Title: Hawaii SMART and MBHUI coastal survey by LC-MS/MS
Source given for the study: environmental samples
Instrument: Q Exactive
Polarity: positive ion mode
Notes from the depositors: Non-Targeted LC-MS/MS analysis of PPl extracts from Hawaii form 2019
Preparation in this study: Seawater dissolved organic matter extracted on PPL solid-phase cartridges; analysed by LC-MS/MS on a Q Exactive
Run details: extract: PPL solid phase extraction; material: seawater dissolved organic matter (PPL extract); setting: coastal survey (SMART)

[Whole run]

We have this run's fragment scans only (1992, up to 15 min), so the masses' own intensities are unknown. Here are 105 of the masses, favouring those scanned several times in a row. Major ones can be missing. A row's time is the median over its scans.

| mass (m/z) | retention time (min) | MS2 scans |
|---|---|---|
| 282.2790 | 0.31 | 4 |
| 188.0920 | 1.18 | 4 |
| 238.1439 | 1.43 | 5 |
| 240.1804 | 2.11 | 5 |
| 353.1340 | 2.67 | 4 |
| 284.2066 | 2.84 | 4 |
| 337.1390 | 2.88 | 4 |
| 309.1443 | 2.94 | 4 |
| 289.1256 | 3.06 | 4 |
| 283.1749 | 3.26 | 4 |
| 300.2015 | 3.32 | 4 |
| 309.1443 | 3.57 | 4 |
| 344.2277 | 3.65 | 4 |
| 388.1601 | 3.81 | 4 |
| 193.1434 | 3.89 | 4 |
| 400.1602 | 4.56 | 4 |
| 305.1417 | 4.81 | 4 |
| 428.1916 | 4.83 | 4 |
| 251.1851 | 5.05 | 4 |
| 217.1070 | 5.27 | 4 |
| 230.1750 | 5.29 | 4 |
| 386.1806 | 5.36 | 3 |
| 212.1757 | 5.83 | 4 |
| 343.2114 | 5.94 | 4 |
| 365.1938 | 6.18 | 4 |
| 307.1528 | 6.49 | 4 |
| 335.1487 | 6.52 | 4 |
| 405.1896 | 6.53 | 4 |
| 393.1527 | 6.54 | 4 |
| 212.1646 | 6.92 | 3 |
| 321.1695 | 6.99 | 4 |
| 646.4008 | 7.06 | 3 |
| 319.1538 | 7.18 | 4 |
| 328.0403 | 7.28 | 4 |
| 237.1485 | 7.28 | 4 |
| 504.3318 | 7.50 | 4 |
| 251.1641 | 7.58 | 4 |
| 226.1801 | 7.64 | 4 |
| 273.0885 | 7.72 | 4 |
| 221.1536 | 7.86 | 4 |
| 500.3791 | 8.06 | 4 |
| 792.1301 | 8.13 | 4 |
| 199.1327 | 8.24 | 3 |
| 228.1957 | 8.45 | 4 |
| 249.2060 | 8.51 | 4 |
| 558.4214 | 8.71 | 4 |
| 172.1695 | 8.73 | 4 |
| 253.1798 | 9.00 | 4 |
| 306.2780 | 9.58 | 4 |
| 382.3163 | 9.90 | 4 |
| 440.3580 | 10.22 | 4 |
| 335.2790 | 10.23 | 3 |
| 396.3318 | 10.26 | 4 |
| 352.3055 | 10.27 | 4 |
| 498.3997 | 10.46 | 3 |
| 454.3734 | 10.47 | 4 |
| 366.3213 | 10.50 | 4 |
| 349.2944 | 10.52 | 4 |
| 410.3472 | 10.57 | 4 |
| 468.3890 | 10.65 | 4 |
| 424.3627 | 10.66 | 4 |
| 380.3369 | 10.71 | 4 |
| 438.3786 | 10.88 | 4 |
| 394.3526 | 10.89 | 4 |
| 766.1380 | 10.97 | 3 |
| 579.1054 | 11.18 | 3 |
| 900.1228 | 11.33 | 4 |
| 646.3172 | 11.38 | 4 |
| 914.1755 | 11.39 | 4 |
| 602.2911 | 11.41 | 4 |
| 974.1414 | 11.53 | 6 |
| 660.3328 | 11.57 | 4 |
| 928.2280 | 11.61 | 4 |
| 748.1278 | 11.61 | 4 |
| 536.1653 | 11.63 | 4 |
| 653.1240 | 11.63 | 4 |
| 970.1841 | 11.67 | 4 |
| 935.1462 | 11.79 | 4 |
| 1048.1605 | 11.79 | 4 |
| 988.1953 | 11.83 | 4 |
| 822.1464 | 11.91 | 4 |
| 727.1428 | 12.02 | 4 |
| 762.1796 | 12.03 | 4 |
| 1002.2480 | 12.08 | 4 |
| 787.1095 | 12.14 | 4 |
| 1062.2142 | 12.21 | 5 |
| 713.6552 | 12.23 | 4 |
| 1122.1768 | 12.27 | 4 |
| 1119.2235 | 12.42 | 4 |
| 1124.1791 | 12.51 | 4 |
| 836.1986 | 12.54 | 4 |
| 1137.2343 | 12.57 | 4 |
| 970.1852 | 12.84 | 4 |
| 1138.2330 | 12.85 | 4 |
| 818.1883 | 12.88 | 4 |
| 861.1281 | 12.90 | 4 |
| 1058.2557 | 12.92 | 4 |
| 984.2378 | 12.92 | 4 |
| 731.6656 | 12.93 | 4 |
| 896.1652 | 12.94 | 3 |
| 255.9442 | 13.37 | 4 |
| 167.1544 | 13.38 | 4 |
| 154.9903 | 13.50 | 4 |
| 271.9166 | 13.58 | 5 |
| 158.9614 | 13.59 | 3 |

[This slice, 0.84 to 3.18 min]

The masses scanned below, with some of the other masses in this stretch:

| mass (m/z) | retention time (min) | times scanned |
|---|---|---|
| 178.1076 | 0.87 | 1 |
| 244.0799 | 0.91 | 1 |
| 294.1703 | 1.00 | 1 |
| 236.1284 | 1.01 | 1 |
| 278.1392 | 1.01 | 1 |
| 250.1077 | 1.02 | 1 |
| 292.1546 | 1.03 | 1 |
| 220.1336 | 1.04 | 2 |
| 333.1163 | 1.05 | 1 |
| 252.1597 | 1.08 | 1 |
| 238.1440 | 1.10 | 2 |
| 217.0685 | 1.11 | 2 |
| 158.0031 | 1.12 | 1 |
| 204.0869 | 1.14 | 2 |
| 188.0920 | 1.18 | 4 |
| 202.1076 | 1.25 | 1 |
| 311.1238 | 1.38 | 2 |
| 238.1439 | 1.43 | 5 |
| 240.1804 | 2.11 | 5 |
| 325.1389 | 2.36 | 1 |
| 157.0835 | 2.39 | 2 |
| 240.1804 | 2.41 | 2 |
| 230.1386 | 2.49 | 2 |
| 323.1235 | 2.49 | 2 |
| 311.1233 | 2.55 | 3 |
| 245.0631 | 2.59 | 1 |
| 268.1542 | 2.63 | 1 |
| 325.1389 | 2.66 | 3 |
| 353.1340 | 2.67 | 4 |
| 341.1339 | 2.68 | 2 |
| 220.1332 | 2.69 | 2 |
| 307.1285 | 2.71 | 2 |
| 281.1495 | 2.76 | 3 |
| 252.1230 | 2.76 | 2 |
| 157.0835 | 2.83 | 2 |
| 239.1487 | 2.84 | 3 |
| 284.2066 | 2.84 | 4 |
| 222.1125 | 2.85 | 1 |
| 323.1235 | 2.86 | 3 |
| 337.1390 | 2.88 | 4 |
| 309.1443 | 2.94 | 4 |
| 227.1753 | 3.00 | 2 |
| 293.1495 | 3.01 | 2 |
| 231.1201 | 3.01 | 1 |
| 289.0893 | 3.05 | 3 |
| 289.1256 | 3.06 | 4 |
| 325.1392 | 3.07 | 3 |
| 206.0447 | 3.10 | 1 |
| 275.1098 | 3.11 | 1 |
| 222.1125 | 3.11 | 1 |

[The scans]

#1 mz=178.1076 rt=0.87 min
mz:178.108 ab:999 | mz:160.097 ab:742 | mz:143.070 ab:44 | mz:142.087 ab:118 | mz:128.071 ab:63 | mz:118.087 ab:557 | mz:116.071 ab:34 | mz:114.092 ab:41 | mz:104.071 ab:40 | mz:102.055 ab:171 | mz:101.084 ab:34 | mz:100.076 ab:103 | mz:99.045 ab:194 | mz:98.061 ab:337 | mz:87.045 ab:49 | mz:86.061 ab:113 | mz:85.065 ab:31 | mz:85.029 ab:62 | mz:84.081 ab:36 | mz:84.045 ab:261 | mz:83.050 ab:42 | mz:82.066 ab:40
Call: Ion C7H16NO4+, likely [M+H]+ of C7H15NO4; structure open. Confidence 0.90.
Peak formulas, by exact mass:
178.108 = C7H16NO4+ (precursor)
160.097 = C7H14NO3+ (loss of H2O)
143.070 = C7H11O3+ (loss of H2O + NH3)
142.087 = C7H12NO2+ (loss of 2 H2O)
128.071 = C6H10NO2+
118.087 = C5H12NO2+ (loss of C2H4O2)
116.071 = C5H10NO2+ (loss of C2H6O2)
114.092 = C6H12NO+ (loss of CH2O2 + H2O)
104.071 = C4H10NO2+ (loss of C3H6O2)
102.055 = C4H8NO2+ (loss of C3H8O2)
100.076 = C5H10NO+ (loss of C2H6O3)
99.045 = C5H7O2+
98.061 = C5H8NO+
87.045 = C4H7O2+ (loss of C3H9NO2)
86.061 = C4H8NO+ (loss of C3H8O3)
85.065 = C5H9O+ (loss of C2H7NO3)
85.029 = C4H5O2+
84.081 = C5H10N+ (loss of C2H6O4)
84.045 = C4H6NO+
83.050 = C5H7O+
82.066 = C5H8N+

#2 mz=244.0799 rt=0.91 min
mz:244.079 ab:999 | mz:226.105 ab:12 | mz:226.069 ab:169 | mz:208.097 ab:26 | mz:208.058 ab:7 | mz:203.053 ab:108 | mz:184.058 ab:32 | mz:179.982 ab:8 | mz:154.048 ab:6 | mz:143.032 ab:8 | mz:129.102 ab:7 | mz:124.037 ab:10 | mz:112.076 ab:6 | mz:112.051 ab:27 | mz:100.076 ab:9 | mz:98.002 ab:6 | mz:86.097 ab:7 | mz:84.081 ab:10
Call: Ion C8H15NNaO6+, likely [M+Na]+ of C8H15NO6; structure open. Confidence 0.94. Class: Organooxygen compounds.
Peak formulas, by exact mass:
244.079 = C8H15NNaO6+ (precursor)
226.069 = C8H13NNaO5+ (loss of H2O)
203.053 = C6H12NaO6+ (loss of C2H3N)
184.058 = C6H11NNaO4+ (loss of C2H4O2)
143.032 = C4H8NaO4+
124.037 = C4H7NNaO2+
100.076 = C5H10NO+
84.081 = C5H10N+
Chance of each structure for C8H15NO6 [M+Na]+:
N#CCC(O)C(O)C(O)C(O)C(O)CO (in silico): 15%
N-Acetyl-D-Mannosamine, CC(=O)NC(C=O)C(O)C(O)C(O)CO: 13%
N-acetylglucosamine, CC(=O)NC1C(O)OC(CO)C(O)C1O: 6%
none of these: 66%

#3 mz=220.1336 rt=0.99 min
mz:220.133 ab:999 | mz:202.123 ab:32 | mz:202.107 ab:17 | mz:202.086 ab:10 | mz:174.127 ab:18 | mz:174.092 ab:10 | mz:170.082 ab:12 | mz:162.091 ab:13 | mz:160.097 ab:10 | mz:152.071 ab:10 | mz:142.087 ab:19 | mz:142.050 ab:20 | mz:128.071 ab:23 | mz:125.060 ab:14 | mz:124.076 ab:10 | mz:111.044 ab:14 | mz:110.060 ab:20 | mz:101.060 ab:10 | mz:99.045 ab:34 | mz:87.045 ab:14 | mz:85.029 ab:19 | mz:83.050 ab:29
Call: Ion formula C13H18NO2+; adduct and structure open. Confidence 0.97.
Peak formulas, by exact mass:
220.133 = C13H18NO2+ (precursor)
202.123 = C13H16NO+ (loss of H2O)
174.092 = C11H12NO+ (loss of C2H6O)
162.091 = C10H12NO+ (loss of C3H6O)
152.071 = C8H10NO2+ (loss of C5H8)
142.087 = C7H12NO2+ (loss of C6H6)
128.071 = C6H10NO2+ (loss of C7H8)
125.060 = C7H9O2+ (loss of C6H9N)
124.076 = C7H10NO+ (loss of C6H8O)
111.044 = C6H7O2+
110.060 = C6H8NO+
101.060 = C5H9O2+
99.045 = C5H7O2+
87.045 = C4H7O2+
85.029 = C4H5O2+
83.050 = C5H7O+

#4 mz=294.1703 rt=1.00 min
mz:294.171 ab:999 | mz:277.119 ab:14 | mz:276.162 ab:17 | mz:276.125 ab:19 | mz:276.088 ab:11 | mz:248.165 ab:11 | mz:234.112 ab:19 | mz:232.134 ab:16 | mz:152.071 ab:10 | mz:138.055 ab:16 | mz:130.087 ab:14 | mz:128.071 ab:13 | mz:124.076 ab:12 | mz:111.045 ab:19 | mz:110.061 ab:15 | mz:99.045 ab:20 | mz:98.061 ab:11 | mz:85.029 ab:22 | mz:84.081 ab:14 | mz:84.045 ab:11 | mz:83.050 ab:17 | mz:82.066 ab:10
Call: Ion formula C16H24NO4+; adduct and structure open. Confidence 0.96.
Peak formulas, by exact mass:
294.171 = C16H24NO4+ (precursor)
248.165 = C15H22NO2+ (loss of CH2O2)
234.112 = C13H16NO3+ (loss of C3H8O)
232.134 = C14H18NO2+ (loss of C2H6O2)
152.071 = C8H10NO2+
138.055 = C7H8NO2+
130.087 = C6H12NO2+
128.071 = C6H10NO2+
124.076 = C7H10NO+
111.045 = C6H7O2+
110.061 = C6H8NO+
99.045 = C5H7O2+
98.061 = C5H8NO+
85.029 = C4H5O2+
84.081 = C5H10N+
84.045 = C4H6NO+
83.050 = C5H7O+
82.066 = C5H8N+

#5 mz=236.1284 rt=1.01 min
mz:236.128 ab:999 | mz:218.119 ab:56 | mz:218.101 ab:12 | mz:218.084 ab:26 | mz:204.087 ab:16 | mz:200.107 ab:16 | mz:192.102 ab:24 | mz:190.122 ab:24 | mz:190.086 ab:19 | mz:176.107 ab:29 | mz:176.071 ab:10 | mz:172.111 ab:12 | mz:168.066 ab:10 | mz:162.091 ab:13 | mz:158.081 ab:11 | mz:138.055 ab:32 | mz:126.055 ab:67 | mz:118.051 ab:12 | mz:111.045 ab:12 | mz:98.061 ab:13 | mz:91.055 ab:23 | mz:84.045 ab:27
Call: Ion formula C13H18NO3+; adduct and structure open. Confidence 0.99.
Peak formulas, by exact mass:
236.128 = C13H18NO3+ (precursor)
218.119 = C13H16NO2+ (loss of H2O)
200.107 = C13H14NO+ (loss of 2 H2O)
192.102 = C11H14NO2+ (loss of C2H4O)
190.086 = C11H12NO2+ (loss of C2H6O)
176.107 = C11H14NO+ (loss of C2H4O2)
176.071 = C10H10NO2+ (loss of C3H8O)
168.066 = C8H10NO3+ (loss of C5H8)
162.091 = C10H12NO+ (loss of C3H6O2)
158.081 = C7H12NO3+ (loss of C6H6)
138.055 = C7H8NO2+ (loss of C6H10O)
126.055 = C6H8NO2+
118.051 = C4H8NO3+
111.045 = C6H7O2+
98.061 = C5H8NO+
91.055 = C7H7+
84.045 = C4H6NO+

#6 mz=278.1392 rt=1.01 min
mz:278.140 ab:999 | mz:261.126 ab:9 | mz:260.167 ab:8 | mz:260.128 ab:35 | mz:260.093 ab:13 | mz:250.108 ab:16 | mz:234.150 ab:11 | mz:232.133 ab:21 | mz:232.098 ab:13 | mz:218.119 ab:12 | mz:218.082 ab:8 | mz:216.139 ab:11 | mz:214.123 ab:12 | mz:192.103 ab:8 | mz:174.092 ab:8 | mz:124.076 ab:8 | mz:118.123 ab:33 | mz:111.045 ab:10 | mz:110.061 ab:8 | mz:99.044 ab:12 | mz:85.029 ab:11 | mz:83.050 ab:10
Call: Ion formula C15H20NO4+; adduct and structure open. Confidence 0.98.
Peak formulas, by exact mass:
278.140 = C15H20NO4+ (precursor)
260.128 = C15H18NO3+ (loss of H2O)
250.108 = C13H16NO4+ (loss of C2H4)
234.150 = C14H20NO2+ (loss of CO2)
232.133 = C14H18NO2+ (loss of CH2O2)
232.098 = C13H14NO3+ (loss of C2H6O)
218.082 = C12H12NO3+ (loss of C3H8O)
216.139 = C14H18NO+ (loss of CH2O3)
214.123 = C14H16NO+ (loss of CH2O2 + H2O)
192.103 = C11H14NO2+ (loss of C4H6O2)
174.092 = C11H12NO+
124.076 = C7H10NO+
111.045 = C6H7O2+
110.061 = C6H8NO+
99.044 = C5H7O2+
85.029 = C4H5O2+
83.050 = C5H7O+

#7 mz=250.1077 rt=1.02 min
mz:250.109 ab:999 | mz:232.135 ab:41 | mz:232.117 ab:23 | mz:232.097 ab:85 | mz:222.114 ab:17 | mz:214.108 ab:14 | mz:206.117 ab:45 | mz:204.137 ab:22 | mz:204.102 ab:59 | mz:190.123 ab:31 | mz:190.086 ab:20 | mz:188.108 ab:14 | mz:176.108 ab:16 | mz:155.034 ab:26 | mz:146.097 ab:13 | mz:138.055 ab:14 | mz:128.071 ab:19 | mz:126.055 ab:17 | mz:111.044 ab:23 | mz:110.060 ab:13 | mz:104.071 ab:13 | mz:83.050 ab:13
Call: Ion formula C13H16NO4+; adduct and structure open. Confidence 0.99.
Peak formulas, by exact mass:
250.109 = C13H16NO4+ (precursor)
232.097 = C13H14NO3+ (loss of H2O)
222.114 = C12H16NO3+ (loss of CO)
206.117 = C12H16NO2+ (loss of CO2)
204.102 = C12H14NO2+ (loss of CH2O2)
190.086 = C11H12NO2+ (loss of C2H4O2)
188.108 = C12H14NO+ (loss of CH2O3)
176.108 = C11H14NO+ (loss of C2H2O3)
155.034 = C7H7O4+ (loss of C6H9N)
146.097 = C10H12N+
138.055 = C7H8NO2+
128.071 = C6H10NO2+
126.055 = C6H8NO2+
111.044 = C6H7O2+
110.060 = C6H8NO+
104.071 = C4H10NO2+
83.050 = C5H7O+

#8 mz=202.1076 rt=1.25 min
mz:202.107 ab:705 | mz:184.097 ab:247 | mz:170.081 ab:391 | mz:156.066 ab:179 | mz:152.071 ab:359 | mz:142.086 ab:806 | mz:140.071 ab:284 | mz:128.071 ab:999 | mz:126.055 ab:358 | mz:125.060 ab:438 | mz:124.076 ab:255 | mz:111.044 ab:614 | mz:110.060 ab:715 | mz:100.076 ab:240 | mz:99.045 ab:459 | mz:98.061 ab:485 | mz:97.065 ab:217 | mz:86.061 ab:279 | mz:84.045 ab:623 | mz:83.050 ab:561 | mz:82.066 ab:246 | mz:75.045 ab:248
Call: Ion formula C9H16NO4+; adduct and structure open. Confidence 1.00.
Peak formulas, by exact mass:
202.107 = C9H16NO4+ (precursor)
184.097 = C9H14NO3+ (loss of H2O)
170.081 = C8H12NO3+ (loss of CH4O)
156.066 = C7H10NO3+ (loss of C2H6O)
152.071 = C8H10NO2+
142.086 = C7H12NO2+ (loss of C2H4O2)
140.071 = C7H10NO2+ (loss of C2H6O2)
128.071 = C6H10NO2+ (loss of C3H6O2)
126.055 = C6H8NO2+ (loss of C3H8O2)
125.060 = C7H9O2+ (loss of C2H7NO2)
124.076 = C7H10NO+ (loss of C2H6O3)
111.044 = C6H7O2+ (loss of C3H9NO2)
110.060 = C6H8NO+ (loss of C3H8O3)
100.076 = C5H10NO+
99.045 = C5H7O2+
98.061 = C5H8NO+
97.065 = C6H9O+
86.061 = C4H8NO+
84.045 = C4H6NO+
83.050 = C5H7O+
82.066 = C5H8N+
75.045 = C3H7O2+

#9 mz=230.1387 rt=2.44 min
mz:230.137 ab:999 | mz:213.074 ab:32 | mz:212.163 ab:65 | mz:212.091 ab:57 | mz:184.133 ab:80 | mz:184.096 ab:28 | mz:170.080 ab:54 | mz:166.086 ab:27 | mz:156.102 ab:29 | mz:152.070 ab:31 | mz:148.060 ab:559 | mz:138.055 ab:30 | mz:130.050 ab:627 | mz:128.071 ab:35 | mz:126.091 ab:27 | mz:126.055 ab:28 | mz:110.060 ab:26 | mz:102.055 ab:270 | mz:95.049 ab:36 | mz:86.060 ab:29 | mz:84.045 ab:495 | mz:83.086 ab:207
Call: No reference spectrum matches. No formula scored well. Losses from the precursor: CH2O2 to 184.133. Fragments with one fitting formula: 130.050 C5H8NO3+, 128.071 C6H10NO2+, 102.055 C4H8NO2+, 95.049 C6H7O+, 84.045 C4H6NO+, 83.086 C6H11+.

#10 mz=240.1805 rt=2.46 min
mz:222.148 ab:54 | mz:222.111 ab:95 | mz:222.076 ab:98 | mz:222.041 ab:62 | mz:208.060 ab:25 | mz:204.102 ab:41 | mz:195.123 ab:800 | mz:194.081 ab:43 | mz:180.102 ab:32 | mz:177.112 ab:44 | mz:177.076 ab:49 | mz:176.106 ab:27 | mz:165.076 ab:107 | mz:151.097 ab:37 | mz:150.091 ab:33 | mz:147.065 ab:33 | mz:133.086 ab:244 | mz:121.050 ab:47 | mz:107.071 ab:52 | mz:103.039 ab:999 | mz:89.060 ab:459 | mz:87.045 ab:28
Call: Ion C10H26NO5+, likely [M+NH4]+ of C10H22O5; structure open. Confidence 0.81.
Peak formulas, by exact mass:
195.123 = C8H19O5+ (loss of C2H7N)
177.112 = C8H17O4+
121.050 = C4H9O4+
107.071 = C4H11O3+
103.039 = C4H7O3+
89.060 = C4H9O2+

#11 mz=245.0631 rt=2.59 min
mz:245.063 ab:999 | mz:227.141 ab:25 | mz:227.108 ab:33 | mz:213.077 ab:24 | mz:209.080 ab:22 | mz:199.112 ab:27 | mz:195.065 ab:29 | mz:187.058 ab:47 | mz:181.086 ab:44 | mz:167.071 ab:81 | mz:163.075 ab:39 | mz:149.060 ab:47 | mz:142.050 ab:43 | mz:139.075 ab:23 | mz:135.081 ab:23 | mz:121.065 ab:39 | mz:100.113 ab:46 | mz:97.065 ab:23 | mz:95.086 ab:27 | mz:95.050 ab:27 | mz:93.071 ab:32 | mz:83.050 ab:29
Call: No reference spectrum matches. No formula scored well. Fragments with one fitting formula: 142.050 C6H8NO3+, 121.065 C8H9O+, 95.050 C6H7O+, 93.071 C7H9+, 83.050 C5H7O+.

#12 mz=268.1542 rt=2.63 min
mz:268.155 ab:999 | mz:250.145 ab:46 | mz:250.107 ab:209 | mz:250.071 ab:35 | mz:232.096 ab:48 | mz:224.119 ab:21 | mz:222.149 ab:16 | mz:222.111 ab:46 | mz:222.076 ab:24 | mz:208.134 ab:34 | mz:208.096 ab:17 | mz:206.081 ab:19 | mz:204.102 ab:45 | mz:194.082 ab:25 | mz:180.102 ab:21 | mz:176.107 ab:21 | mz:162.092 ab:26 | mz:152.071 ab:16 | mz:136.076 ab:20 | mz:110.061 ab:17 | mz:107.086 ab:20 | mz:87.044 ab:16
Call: Ion formula C14H22NO4+; adduct and structure open.

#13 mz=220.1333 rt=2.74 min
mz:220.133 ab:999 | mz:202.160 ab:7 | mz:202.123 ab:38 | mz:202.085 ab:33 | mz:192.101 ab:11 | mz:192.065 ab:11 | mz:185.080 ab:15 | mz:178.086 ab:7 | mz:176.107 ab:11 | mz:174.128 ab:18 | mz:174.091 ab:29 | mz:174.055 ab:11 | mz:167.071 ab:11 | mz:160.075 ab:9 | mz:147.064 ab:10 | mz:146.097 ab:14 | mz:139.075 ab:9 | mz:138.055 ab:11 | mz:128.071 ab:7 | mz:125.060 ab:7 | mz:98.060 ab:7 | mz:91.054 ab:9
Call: Ion formula C13H18NO2+; adduct and structure open.

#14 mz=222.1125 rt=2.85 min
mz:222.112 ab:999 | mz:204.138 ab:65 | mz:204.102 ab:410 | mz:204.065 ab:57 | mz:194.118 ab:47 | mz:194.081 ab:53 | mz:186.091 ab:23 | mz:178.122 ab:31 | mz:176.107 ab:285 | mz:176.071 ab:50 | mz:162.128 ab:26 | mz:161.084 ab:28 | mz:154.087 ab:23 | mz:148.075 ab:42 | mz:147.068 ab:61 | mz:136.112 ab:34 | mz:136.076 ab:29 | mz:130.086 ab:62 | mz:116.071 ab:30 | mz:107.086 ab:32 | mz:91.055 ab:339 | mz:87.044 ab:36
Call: Ion C12H16NO3+, likely [M+H]+ of C12H15NO3; structure open. Confidence 0.85.
Peak formulas, by exact mass:
222.112 = C12H16NO3+ (precursor)
204.102 = C12H14NO2+ (loss of H2O)
194.118 = C11H16NO2+ (loss of CO)
194.081 = C10H12NO3+ (loss of C2H4)
176.107 = C11H14NO+ (loss of CH2O2)
176.071 = C10H10NO2+ (loss of C2H6O)
154.087 = C8H12NO2+ (loss of C4H4O)
148.075 = C9H10NO+ (loss of C3H6O2)
147.068 = C9H9NO+•
136.112 = C9H14N+ (loss of C3H2O3)
136.076 = C8H10NO+ (loss of C4H6O2)
130.086 = C6H12NO2+ (loss of C6H4O)
116.071 = C5H10NO2+
107.086 = C8H11+
91.055 = C7H7+
87.044 = C4H7O2+

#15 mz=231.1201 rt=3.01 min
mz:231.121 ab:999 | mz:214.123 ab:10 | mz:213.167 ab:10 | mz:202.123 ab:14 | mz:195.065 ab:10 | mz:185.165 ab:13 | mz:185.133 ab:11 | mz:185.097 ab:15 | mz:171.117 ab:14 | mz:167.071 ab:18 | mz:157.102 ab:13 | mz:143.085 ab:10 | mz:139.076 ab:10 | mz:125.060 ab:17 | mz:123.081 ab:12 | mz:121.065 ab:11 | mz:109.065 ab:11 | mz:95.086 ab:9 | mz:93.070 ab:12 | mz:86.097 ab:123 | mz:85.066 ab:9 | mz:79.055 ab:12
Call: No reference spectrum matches. No formula scored well. Fragments with one fitting formula: 171.117 C13H15+, 157.102 C12H13+, 143.085 C11H11+, 95.086 C7H11+, 93.070 C7H9+, 79.055 C6H7+.

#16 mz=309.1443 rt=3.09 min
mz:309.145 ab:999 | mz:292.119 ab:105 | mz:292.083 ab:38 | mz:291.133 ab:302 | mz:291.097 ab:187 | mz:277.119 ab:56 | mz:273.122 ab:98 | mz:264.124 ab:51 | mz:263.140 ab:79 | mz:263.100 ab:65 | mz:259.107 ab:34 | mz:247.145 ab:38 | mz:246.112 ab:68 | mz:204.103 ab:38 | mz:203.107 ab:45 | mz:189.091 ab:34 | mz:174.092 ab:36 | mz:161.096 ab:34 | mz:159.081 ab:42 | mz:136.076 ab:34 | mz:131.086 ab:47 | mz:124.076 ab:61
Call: Ion formula C15H21N2O5+; adduct and structure open. Confidence 0.99.
Peak formulas, by exact mass:
309.145 = C15H21N2O5+ (precursor)
292.119 = C15H18NO5+ (loss of NH3)
277.119 = C14H17N2O4+ (loss of CH4O)
264.124 = C14H18NO4+ (loss of CH3NO)
263.140 = C14H19N2O3+ (loss of CH2O2)
247.145 = C14H19N2O2+ (loss of CH2O3)
246.112 = C14H16NO3+ (loss of CH5NO2)
204.103 = C12H14NO2+
203.107 = C13H15O2+
189.091 = C12H13O2+
174.092 = C11H12NO+
161.096 = C11H13O+
159.081 = C11H11O+
136.076 = C8H10NO+
131.086 = C10H11+
124.076 = C7H10NO+

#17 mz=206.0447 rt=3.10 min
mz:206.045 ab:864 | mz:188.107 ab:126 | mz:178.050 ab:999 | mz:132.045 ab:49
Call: Tentatively xanthurenic acid, O=C(O)c1cc(O)c2cccc(O)c2n1 (C10H7NO4, [M+H]+). Confidence 0.58. Class: Quinolines and derivatives.
Peak formulas, by exact mass:
206.045 = C10H8NO4+ (precursor)
178.050 = C9H8NO3+ (loss of CO)
132.045 = C8H6NO+ (loss of C2H2O3)
Chance of each structure for C10H7NO4 [M+H]+:
xanthurenic acid, O=C(O)c1cc(O)c2cccc(O)c2n1: 58%
6-hydroxykynurenic acid, O=C(O)c1cc(=O)c2cc(O)ccc2[nH]1: 5%
none of these: 37%

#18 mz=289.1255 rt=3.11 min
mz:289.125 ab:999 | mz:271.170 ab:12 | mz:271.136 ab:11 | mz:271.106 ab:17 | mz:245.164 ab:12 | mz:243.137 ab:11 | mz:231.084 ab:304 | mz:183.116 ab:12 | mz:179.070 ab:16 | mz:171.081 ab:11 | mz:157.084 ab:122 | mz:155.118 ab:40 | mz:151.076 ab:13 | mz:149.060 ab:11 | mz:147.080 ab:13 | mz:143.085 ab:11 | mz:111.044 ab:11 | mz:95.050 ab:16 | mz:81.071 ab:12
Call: Tentative composition C11H22NaO7+. Another ion of the same compound would help confirm this. Confidence 0.53.
Peak formulas, by exact mass:
289.125 = C11H22NaO7+ (precursor)
231.084 = C8H16NaO6+ (loss of C3H6O)
179.070 = C10H11O3+
157.084 = C6H14NaO3+
151.076 = C9H11O2+
147.080 = C10H11O+
95.050 = C6H7O+

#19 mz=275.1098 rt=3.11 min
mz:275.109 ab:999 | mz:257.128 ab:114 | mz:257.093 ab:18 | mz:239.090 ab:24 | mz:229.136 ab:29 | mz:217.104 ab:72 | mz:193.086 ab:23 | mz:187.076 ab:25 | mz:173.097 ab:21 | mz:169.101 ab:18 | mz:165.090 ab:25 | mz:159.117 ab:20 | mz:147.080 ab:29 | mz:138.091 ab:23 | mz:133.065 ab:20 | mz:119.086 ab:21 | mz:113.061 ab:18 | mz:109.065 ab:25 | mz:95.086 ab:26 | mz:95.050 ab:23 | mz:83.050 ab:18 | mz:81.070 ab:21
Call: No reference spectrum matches. No formula scored well. Losses from the precursor: 2 H2O to 239.090. Fragments with one fitting formula: 169.101 C13H13+, 159.117 C12H15+, 119.086 C9H11+, 113.061 C6H9O2+, 109.065 C7H9O+, 95.086 C7H11+, 95.050 C6H7O+, 83.050 C5H7O+, 81.070 C6H9+.

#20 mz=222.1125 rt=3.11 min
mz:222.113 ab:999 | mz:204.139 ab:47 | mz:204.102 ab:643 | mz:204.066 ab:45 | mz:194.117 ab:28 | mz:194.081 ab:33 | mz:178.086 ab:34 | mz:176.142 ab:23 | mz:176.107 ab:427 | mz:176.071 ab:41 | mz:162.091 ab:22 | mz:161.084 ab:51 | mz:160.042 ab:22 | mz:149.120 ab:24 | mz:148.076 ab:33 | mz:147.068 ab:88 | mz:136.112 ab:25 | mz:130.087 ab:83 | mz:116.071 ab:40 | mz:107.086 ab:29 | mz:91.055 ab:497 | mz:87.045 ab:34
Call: Ion C12H16NO3+, likely [M+H]+ of C12H15NO3; structure open. Confidence 0.87.
Peak formulas, by exact mass:
222.113 = C12H16NO3+ (precursor)
204.102 = C12H14NO2+ (loss of H2O)
194.081 = C10H12NO3+ (loss of C2H4)
178.086 = C10H12NO2+ (loss of C2H4O)
176.107 = C11H14NO+ (loss of CH2O2)
176.071 = C10H10NO2+ (loss of C2H6O)
148.076 = C9H10NO+ (loss of C3H6O2)
147.068 = C9H9NO+•
130.087 = C6H12NO2+ (loss of C6H4O)
116.071 = C5H10NO2+
107.086 = C8H11+
91.055 = C7H7+
87.045 = C4H7O2+

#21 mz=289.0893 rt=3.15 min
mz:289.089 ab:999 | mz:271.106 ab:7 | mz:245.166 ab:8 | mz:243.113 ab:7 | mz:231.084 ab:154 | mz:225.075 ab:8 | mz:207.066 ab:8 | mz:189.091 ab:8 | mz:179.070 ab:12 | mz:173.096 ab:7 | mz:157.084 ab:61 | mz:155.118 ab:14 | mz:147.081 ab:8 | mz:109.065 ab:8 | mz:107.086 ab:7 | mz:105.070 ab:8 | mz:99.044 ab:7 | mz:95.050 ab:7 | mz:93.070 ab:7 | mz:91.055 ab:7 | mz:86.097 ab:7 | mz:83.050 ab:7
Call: Tentative composition C10H18NaO8+. Confidence 0.60.
Peak formulas, by exact mass:
289.089 = C10H18NaO8+ (precursor)
231.084 = C8H16NaO6+ (loss of C2H2O2)
157.084 = C6H14NaO3+
147.081 = C10H11O+
109.065 = C7H9O+
107.086 = C8H11+
105.070 = C8H9+
99.044 = C5H7O2+
95.050 = C6H7O+
93.070 = C7H9+
91.055 = C7H7+
83.050 = C5H7O+

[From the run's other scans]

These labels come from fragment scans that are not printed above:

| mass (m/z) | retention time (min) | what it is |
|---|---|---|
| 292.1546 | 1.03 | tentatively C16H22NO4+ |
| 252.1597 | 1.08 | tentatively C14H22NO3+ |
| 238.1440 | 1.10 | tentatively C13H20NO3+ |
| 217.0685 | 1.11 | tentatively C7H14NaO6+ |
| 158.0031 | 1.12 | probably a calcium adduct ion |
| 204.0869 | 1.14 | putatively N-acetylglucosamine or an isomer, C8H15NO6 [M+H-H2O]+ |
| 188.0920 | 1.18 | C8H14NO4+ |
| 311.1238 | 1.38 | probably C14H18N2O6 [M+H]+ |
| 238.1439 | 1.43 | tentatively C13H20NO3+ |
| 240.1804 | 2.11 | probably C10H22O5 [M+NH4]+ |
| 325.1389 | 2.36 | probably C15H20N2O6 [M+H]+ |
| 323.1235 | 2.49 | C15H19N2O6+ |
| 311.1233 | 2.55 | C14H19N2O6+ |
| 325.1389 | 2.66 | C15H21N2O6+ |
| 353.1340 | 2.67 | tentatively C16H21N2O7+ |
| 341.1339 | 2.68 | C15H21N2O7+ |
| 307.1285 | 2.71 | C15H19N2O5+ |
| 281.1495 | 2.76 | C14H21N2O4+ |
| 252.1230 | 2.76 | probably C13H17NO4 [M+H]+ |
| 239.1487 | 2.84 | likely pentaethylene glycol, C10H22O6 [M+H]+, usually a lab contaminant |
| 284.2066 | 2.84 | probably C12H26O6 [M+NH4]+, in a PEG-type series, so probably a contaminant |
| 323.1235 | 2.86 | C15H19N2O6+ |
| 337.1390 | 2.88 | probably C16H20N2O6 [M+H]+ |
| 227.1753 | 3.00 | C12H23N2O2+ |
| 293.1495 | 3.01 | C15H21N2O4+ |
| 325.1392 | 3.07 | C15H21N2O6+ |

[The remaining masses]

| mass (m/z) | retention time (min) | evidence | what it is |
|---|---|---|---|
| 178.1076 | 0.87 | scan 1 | probably C7H15NO4 [M+H]+ |
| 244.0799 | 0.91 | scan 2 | probably C8H15NO6 [M+Na]+ |
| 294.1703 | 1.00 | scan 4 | C16H24NO4+ |
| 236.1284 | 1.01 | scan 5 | C13H18NO3+ |
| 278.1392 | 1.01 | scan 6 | C15H20NO4+ |
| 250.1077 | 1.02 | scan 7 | C13H16NO4+ |
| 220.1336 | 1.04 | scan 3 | C13H18NO2+ |
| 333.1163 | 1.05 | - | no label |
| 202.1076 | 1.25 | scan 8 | C9H16NO4+ |
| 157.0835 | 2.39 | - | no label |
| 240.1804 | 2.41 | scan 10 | probably C10H22O5 [M+NH4]+, in a PEG-type series, so probably a contaminant |
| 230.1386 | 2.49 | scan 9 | no label |
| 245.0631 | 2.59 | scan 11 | no label |
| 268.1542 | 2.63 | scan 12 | probably C14H22NO4+ |
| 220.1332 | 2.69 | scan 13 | probably C13H18NO2+ |
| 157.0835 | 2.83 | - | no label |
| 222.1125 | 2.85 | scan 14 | probably C12H15NO3 [M+H]+ |
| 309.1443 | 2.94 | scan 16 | C15H21N2O5+ |
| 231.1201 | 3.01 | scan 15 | no label |
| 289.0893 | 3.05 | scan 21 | tentatively C10H18NaO8+ |
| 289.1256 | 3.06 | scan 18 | tentatively C11H22NaO7+ |
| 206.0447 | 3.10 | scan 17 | tentatively xanthurenic acid, C10H7NO4 [M+H]+ |
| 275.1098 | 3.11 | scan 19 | no label |
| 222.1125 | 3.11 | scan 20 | probably C12H15NO3 [M+H]+ |